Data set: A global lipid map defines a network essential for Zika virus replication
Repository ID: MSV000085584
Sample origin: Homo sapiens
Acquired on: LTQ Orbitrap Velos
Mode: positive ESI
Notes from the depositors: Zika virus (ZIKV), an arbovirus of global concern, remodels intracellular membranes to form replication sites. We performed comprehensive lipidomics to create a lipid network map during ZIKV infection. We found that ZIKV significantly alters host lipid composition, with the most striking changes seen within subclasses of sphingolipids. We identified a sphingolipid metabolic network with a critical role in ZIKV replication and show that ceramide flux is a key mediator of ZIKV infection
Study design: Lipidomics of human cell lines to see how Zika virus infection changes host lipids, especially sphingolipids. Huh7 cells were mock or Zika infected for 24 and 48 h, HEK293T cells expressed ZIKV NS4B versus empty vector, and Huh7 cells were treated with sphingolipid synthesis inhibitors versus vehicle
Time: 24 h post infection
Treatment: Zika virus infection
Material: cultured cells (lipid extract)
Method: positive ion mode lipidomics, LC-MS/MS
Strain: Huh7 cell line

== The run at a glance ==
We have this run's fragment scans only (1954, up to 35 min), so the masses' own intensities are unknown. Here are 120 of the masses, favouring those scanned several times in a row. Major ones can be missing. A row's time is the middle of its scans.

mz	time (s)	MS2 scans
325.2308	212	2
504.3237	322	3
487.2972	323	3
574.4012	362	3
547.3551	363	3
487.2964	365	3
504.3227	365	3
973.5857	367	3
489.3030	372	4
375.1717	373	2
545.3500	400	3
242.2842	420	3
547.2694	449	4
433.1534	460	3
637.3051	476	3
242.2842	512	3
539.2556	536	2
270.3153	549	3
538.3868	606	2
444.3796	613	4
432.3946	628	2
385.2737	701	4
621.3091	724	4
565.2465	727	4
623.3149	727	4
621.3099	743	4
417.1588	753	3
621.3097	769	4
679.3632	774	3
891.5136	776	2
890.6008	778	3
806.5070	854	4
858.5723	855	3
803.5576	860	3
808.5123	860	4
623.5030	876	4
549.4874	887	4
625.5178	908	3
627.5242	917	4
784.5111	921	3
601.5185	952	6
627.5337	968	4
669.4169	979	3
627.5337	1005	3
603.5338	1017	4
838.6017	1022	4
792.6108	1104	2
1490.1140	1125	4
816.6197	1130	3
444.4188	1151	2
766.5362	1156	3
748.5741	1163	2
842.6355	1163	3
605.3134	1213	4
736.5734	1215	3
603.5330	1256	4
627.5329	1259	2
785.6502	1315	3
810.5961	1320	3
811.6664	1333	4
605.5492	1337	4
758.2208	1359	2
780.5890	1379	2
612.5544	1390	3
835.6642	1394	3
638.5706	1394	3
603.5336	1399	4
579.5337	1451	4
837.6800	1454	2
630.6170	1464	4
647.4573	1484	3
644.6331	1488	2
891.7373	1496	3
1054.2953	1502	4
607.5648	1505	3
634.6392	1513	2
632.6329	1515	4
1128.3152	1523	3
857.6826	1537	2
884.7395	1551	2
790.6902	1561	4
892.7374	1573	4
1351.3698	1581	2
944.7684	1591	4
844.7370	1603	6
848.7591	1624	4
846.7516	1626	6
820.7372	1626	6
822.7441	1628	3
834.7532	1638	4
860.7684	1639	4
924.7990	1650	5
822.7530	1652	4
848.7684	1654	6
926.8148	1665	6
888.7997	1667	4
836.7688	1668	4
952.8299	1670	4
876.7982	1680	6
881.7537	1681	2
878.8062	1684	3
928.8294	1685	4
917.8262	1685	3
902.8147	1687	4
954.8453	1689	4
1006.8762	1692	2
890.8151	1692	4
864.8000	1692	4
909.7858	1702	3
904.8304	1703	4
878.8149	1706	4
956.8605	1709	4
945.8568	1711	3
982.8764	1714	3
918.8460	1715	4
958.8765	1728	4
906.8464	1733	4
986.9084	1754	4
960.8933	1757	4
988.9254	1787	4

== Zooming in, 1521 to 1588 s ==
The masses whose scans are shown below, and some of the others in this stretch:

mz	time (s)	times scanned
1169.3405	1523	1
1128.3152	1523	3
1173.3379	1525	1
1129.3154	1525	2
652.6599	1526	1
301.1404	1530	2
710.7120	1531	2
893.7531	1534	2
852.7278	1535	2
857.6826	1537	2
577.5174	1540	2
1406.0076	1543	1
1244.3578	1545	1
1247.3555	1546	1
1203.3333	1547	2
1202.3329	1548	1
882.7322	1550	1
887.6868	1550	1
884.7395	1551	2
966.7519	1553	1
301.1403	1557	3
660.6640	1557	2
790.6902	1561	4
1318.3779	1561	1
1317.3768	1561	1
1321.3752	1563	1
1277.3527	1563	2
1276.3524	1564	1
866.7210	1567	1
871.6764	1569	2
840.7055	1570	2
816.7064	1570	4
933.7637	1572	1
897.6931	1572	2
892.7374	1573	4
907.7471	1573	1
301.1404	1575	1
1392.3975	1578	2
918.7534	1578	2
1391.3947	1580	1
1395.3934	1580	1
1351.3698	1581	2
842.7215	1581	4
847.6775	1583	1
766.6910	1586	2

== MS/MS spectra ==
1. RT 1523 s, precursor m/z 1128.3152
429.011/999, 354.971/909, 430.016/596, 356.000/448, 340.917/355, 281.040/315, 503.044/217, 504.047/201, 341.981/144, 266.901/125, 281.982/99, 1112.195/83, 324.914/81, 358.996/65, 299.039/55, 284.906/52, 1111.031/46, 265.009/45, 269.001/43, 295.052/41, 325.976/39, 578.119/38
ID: Likely siloxane background ion. A better scan would help confirm this.

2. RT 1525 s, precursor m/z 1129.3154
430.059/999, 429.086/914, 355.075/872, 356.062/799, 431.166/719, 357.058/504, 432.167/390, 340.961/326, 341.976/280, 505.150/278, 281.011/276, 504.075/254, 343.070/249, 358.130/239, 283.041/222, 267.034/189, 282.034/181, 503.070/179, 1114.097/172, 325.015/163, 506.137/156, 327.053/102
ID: Likely siloxane background ion. A better scan would help confirm this.

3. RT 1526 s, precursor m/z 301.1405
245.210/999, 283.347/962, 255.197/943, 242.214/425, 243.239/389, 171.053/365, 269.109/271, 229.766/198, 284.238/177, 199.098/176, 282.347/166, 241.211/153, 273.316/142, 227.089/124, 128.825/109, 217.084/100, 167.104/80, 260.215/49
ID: Tentative composition C16H22NaO4+. A better scan would help confirm this.

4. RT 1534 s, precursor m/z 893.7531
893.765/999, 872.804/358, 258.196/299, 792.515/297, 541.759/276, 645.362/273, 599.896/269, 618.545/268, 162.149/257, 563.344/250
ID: Composition C53H101N2O8+; not identified further. Another ion of the same compound would help confirm this.

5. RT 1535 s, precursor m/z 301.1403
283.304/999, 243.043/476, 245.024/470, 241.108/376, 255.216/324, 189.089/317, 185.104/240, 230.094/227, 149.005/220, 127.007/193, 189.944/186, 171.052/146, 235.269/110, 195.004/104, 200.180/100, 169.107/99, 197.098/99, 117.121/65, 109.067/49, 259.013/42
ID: Tentative composition C16H22NaO4+. A better scan would help confirm this.

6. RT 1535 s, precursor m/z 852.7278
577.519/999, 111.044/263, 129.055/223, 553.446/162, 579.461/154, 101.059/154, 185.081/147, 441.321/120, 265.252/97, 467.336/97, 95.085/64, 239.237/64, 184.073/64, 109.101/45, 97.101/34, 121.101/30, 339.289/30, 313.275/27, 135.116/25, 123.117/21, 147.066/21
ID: Tentative composition C51H98NO8+.
Peak formulas, by exact mass:
- 95.085 C7H11+
- 101.059 C5H9O2+
- 109.101 C8H13+
- 111.044 C6H7O2+
- 129.055 C6H9O3+
- 185.081 C9H13O4+
- 239.237 C16H31O+
- 265.252 C18H33O+
- 441.321 C25H45O6+
- 467.336 C27H47O6+
- 553.446 C33H61O6+
- 577.519 C37H69O4+
- 579.461 C35H63O6+

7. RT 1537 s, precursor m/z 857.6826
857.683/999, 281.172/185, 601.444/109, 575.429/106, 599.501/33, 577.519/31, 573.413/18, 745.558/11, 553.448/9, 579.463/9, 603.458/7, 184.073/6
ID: C51H94NaO8+; most likely C51H94O8 as [M+Na]+. No structure assigned. Likely class: Glycerolipids.
Peak formulas, by exact mass:
- 281.172 C14H26NaO4+
- 553.448 C33H61O6+
- 573.413 C33H58NaO6+
- 579.463 C35H63O6+
- 601.444 C35H62NaO6+
- 745.558 C43H78NaO8+
- 857.683 C51H94NaO8+ precursor

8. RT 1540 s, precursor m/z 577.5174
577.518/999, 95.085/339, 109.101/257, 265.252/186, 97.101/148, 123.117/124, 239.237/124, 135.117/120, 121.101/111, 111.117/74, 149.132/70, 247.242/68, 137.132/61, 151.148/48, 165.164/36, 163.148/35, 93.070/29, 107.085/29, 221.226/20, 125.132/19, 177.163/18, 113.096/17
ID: Composition C37H69O4+; not identified further. Likely class: Glycerolipids.
Peak formulas, by exact mass:
- 93.070 C7H9+
- 95.085 C7H11+
- 97.101 C7H13+
- 107.085 C8H11+
- 109.101 C8H13+
- 111.117 C8H15+
- 113.096 C7H13O+
- 121.101 C9H13+
- 123.117 C9H15+
- 125.132 C9H17+
- 135.117 C10H15+
- 137.132 C10H17+
- 149.132 C11H17+
- 151.148 C11H19+
- 163.148 C12H19+
- 165.164 C12H21+
- 177.163 C13H21+
- 221.226 C16H29+
- 239.237 C16H31O+
- 247.242 C18H31+
- 265.252 C18H33O+
- 577.518 C37H69O4+ precursor

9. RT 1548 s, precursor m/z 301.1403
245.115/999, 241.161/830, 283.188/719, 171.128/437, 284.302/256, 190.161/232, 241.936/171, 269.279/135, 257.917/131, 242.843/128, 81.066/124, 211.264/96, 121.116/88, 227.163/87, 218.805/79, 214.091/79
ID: Tentative composition C16H22NaO4+. A better scan would help confirm this.

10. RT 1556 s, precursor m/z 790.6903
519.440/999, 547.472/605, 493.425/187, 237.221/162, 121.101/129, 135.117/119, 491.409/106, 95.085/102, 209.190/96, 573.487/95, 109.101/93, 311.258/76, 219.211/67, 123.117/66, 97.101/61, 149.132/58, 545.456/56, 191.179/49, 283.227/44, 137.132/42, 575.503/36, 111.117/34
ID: Lipid: TG 46:3 (C49H88O6, [M+NH4]+).
Peak formulas, by exact mass:
- 95.085 C7H11+
- 97.101 C7H13+
- 109.101 C8H13+
- 121.101 C9H13+
- 123.117 C9H15+
- 135.117 C10H15+
- 137.132 C10H17+
- 149.132 C11H17+
- 191.179 C14H23+
- 209.190 C14H25O+
- 219.211 C16H27+
- 237.221 C16H29O+
- 283.227 C17H31O3+
- 311.258 C19H35O3+
- 491.409 C31H55O4+
- 493.425 C31H57O4+
- 519.440 C33H59O4+
- 545.456 C35H61O4+
- 547.472 C35H63O4+
- 573.487 C37H65O4+

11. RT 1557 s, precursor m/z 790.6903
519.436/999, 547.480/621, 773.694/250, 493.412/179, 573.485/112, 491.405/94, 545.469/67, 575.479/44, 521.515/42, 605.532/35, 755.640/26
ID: Composition C49H92NO6+; not identified further.

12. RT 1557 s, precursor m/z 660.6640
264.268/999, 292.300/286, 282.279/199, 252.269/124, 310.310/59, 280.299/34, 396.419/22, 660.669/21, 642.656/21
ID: Lipid: Cer 18:1;O2/26:0 (C44H87NO3, [M+H-H2O]+).
Peak formulas, by exact mass:
- 252.269 C17H34N+
- 264.268 C18H34N+
- 282.279 C18H36NO+
- 292.300 C20H38N+
- 310.310 C20H40NO+
- 660.669 C44H86NO2+ precursor

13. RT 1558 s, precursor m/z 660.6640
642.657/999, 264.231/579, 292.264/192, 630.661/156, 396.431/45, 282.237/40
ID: Tentative composition C44H86NO2+.
Peak formulas, by exact mass:
- 264.231 C17H30NO+
- 292.264 C19H34NO+
- 642.657 C44H84NO+

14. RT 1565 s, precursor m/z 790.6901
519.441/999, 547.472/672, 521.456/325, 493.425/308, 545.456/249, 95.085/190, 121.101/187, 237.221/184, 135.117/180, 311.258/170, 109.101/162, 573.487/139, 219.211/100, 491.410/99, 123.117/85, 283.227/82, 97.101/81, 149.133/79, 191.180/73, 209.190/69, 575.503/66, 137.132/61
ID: [M+NH4]+ of TG 46:3, C49H88O6 (rule-based lipid annotation).
Peak formulas, by exact mass:
- 95.085 C7H11+
- 97.101 C7H13+
- 109.101 C8H13+
- 121.101 C9H13+
- 123.117 C9H15+
- 135.117 C10H15+
- 137.132 C10H17+
- 149.133 C11H17+
- 191.180 C14H23+
- 209.190 C14H25O+
- 219.211 C16H27+
- 237.221 C16H29O+
- 283.227 C17H31O3+
- 311.258 C19H35O3+
- 491.410 C31H55O4+
- 493.425 C31H57O4+
- 519.441 C33H59O4+
- 521.456 C33H61O4+
- 545.456 C35H61O4+
- 547.472 C35H63O4+
- 573.487 C37H65O4+
- 575.503 C37H67O4+

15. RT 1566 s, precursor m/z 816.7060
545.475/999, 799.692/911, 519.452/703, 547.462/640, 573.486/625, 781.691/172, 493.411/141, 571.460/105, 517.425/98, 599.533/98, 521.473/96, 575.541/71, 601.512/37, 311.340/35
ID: Composition C51H94NO6+; not identified further. Likely class: Glycerolipids.
Peak formulas, by exact mass:
- 493.411 C30H55NO4+•
- 517.425 C33H57O4+
- 545.475 C32H65O6+
- 547.462 C34H61NO4+•
- 571.460 C36H61NO4+•
- 573.486 C37H65O4+
- 575.541 C38H71O3+
- 781.691 C51H91NO4+•

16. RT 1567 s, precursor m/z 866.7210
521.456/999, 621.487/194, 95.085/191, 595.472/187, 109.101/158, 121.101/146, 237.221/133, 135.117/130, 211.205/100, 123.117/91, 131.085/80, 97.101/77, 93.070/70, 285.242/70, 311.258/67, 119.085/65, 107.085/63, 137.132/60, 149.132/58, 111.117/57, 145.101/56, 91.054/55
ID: Lipid: TG 52:7 (C55H92O6, [M+NH4]+).
Peak formulas, by exact mass:
- 91.054 C7H7+
- 93.070 C7H9+
- 95.085 C7H11+
- 97.101 C7H13+
- 107.085 C8H11+
- 109.101 C8H13+
- 111.117 C8H15+
- 119.085 C9H11+
- 121.101 C9H13+
- 123.117 C9H15+
- 131.085 C10H11+
- 135.117 C10H15+
- 137.132 C10H17+
- 145.101 C11H13+
- 149.132 C11H17+
- 211.205 C14H27O+
- 237.221 C16H29O+
- 285.242 C17H33O3+
- 311.258 C19H35O3+
- 521.456 C33H61O4+
- 595.472 C39H63O4+
- 621.487 C41H65O4+

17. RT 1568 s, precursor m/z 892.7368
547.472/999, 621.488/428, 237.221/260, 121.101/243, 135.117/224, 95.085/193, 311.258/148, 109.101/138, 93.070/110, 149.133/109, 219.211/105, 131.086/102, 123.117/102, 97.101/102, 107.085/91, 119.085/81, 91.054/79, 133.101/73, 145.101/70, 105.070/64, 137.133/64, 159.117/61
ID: triacylglycerol; TG 54:8; C57H94O6; [M+NH4]+.
Peak formulas, by exact mass:
- 91.054 C7H7+
- 93.070 C7H9+
- 95.085 C7H11+
- 97.101 C7H13+
- 105.070 C8H9+
- 107.085 C8H11+
- 109.101 C8H13+
- 119.085 C9H11+
- 121.101 C9H13+
- 123.117 C9H15+
- 131.086 C10H11+
- 133.101 C10H13+
- 135.117 C10H15+
- 137.133 C10H17+
- 145.101 C11H13+
- 149.133 C11H17+
- 159.117 C12H15+
- 219.211 C16H27+
- 237.221 C16H29O+
- 311.258 C19H35O3+
- 547.472 C35H63O4+
- 621.488 C41H65O4+

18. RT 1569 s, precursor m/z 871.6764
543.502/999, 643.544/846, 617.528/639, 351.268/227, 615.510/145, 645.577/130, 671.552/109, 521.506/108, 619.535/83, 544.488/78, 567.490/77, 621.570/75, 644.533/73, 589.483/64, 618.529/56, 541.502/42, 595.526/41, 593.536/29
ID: Comes out with scan 16, and together they fit one molecule, C55H92O6, as [M+NH4]+ there and [M+Na]+ here. The ion is then C55H92NaO6+.
Peak formulas, by exact mass:
- 351.268 C25H35O+
- 615.510 C41H68NaO2+
- 645.577 C40H78NaO4+

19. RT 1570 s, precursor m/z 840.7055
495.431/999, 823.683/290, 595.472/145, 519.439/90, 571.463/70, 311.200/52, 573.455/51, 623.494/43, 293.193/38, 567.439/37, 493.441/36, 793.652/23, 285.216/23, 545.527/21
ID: Composition C53H94NO6+; not identified further. A better scan would help confirm this.

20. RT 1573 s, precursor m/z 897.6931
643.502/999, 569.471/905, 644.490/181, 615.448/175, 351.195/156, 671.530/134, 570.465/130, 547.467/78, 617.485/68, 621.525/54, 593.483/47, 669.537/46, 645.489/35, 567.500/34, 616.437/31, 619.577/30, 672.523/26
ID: Appears at about the same time as scan 17, and the two masses fit one molecule, C57H94O6, as [M+NH4]+ there and [M+Na]+ here. The ion is then C57H94NaO6+.

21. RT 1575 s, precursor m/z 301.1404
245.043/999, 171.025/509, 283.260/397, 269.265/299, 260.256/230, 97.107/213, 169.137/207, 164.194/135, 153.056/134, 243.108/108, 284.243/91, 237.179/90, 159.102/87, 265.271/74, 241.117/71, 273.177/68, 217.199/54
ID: Tentative composition C16H22NaO4+. A better scan would help confirm this.

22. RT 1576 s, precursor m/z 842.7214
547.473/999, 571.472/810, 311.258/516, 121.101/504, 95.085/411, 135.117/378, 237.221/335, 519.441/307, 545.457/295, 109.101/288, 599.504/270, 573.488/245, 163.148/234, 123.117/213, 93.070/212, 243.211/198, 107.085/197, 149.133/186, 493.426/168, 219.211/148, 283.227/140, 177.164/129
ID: Lipid: TG 50:5 (C53H92O6, [M+NH4]+). Only the total of carbons and double bonds is known.
Peak formulas, by exact mass:
- 93.070 C7H9+
- 95.085 C7H11+
- 107.085 C8H11+
- 109.101 C8H13+
- 121.101 C9H13+
- 123.117 C9H15+
- 135.117 C10H15+
- 149.133 C11H17+
- 163.148 C12H19+
- 177.164 C13H21+
- 219.211 C16H27+
- 237.221 C16H29O+
- 243.211 C18H27+
- 283.227 C17H31O3+
- 311.258 C19H35O3+
- 493.426 C31H57O4+
- 519.441 C33H59O4+
- 545.457 C35H61O4+
- 547.473 C35H63O4+
- 571.472 C37H63O4+
- 573.488 C37H65O4+
- 599.504 C39H67O4+

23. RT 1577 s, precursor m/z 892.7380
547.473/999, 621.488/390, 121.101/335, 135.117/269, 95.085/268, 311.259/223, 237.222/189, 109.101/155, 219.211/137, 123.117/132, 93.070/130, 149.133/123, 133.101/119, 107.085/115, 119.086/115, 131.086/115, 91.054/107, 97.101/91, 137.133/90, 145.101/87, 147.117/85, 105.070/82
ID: Level 3: TG 54:8 | C57H94O6 | [M+NH4]+.
Peak formulas, by exact mass:
- 91.054 C7H7+
- 93.070 C7H9+
- 95.085 C7H11+
- 97.101 C7H13+
- 105.070 C8H9+
- 107.085 C8H11+
- 109.101 C8H13+
- 119.086 C9H11+
- 121.101 C9H13+
- 123.117 C9H15+
- 131.086 C10H11+
- 133.101 C10H13+
- 135.117 C10H15+
- 137.133 C10H17+
- 145.101 C11H13+
- 147.117 C11H15+
- 149.133 C11H17+
- 219.211 C16H27+
- 237.222 C16H29O+
- 311.259 C19H35O3+
- 547.473 C35H63O4+
- 621.488 C41H65O4+

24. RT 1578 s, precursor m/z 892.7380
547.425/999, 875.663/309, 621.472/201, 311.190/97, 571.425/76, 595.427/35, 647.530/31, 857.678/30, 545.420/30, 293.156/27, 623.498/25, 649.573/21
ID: Tentative composition C57H98NO6+. Likely class: Glycerolipids.
Peak formulas, by exact mass:
- 547.425 C33H57NO5+•
- 621.472 C40H63NO4+•

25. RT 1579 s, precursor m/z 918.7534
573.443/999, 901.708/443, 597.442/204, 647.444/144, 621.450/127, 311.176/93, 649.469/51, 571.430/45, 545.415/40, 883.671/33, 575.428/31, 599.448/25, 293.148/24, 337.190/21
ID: Tentative composition C59H100NO6+.

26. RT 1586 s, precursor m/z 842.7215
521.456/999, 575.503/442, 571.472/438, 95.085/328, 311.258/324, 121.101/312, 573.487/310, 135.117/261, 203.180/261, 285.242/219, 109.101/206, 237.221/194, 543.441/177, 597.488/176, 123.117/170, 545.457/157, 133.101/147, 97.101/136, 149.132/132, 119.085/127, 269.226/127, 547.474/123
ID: Lipid: TG 50:5 (C53H92O6, [M+NH4]+). Only the total of carbons and double bonds is known.
Peak formulas, by exact mass:
- 95.085 C7H11+
- 97.101 C7H13+
- 109.101 C8H13+
- 119.085 C9H11+
- 121.101 C9H13+
- 123.117 C9H15+
- 133.101 C10H13+
- 135.117 C10H15+
- 149.132 C11H17+
- 203.180 C15H23+
- 237.221 C16H29O+
- 269.226 C20H29+
- 285.242 C17H33O3+
- 311.258 C19H35O3+
- 521.456 C33H61O4+
- 543.441 C35H59O4+
- 545.457 C35H61O4+
- 547.474 C35H63O4+
- 571.472 C37H63O4+
- 573.487 C37H65O4+
- 575.503 C37H67O4+
- 597.488 C39H65O4+

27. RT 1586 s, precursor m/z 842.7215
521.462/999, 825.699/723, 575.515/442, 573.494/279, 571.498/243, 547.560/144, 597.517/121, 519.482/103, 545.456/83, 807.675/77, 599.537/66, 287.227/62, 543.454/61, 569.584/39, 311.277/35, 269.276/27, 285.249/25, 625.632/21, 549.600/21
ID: Composition C53H96NO6+; not identified further.

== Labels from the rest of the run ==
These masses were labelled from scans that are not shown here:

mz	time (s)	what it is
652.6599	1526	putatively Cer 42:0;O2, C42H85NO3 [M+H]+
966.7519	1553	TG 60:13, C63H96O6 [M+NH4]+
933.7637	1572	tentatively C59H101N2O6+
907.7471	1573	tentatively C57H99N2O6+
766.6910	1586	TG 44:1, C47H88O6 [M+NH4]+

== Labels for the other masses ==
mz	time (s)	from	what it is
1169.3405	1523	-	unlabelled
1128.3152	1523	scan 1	probably a siloxane background ion
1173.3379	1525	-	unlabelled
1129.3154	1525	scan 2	probably a siloxane background ion
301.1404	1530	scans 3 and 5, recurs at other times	tentatively C16H22NaO4+ (perhaps background, or a peak's tail)
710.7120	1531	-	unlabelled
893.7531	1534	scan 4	probably C53H101N2O8+
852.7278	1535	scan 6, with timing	probably [M+NH4]+ of the molecule that gives 857.6826 (C51H94O8)
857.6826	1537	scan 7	probably C51H94O8 [M+Na]+
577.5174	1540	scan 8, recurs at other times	C37H69O4+ (perhaps background, or a peak's tail)
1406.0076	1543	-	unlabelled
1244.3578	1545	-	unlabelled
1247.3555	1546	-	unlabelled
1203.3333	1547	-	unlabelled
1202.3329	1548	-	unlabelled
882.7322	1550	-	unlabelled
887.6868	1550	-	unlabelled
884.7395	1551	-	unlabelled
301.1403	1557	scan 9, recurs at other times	tentatively C16H22NaO4+ (perhaps background, or a peak's tail)
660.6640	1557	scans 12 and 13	Cer 18:1;O2/26:0, C44H87NO3 [M+H-H2O]+
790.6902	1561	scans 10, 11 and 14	TG 46:3, C49H88O6 [M+NH4]+
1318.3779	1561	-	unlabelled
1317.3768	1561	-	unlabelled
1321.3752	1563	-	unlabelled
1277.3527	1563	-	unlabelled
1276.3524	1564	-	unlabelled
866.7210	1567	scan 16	TG 52:7, C55H92O6 [M+NH4]+
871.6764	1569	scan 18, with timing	probably [M+Na]+ of the molecule that gives 866.7210 (TG 52:7)
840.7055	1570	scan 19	probably C53H94NO6+
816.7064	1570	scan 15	C51H94NO6+
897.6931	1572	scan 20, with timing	probably [M+Na]+ of the molecule that gives 892.7374 (TG 54:8)
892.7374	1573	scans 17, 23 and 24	TG 54:8, C57H94O6 [M+NH4]+
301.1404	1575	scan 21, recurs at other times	tentatively C16H22NaO4+ (perhaps background, or a peak's tail)
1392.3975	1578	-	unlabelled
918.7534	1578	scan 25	tentatively C59H100NO6+
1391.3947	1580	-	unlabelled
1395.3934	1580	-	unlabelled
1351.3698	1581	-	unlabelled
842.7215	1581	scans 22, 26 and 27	TG 50:5, C53H92O6 [M+NH4]+
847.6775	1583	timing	probably [M+Na]+ of the molecule that gives 842.7215 (TG 50:5)

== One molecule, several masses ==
- At 1537 s, 2 masses probably come from one molecule, C51H94O8: 857.6826 [M+Na]+ and 852.7278 [M+NH4]+.
- At 1567 s, 2 masses probably come from one molecule, TG 52:7 (C55H92O6): 866.7210 [M+NH4]+ and 871.6764 [M+Na]+.
- At 1573 s, 2 masses probably come from one molecule, TG 54:8 (C57H94O6): 892.7374 [M+NH4]+ and 897.6931 [M+Na]+.
- At 1581 s, 2 masses probably come from one molecule, TG 50:5 (C53H92O6): 842.7215 [M+NH4]+ and 847.6775 [M+Na]+.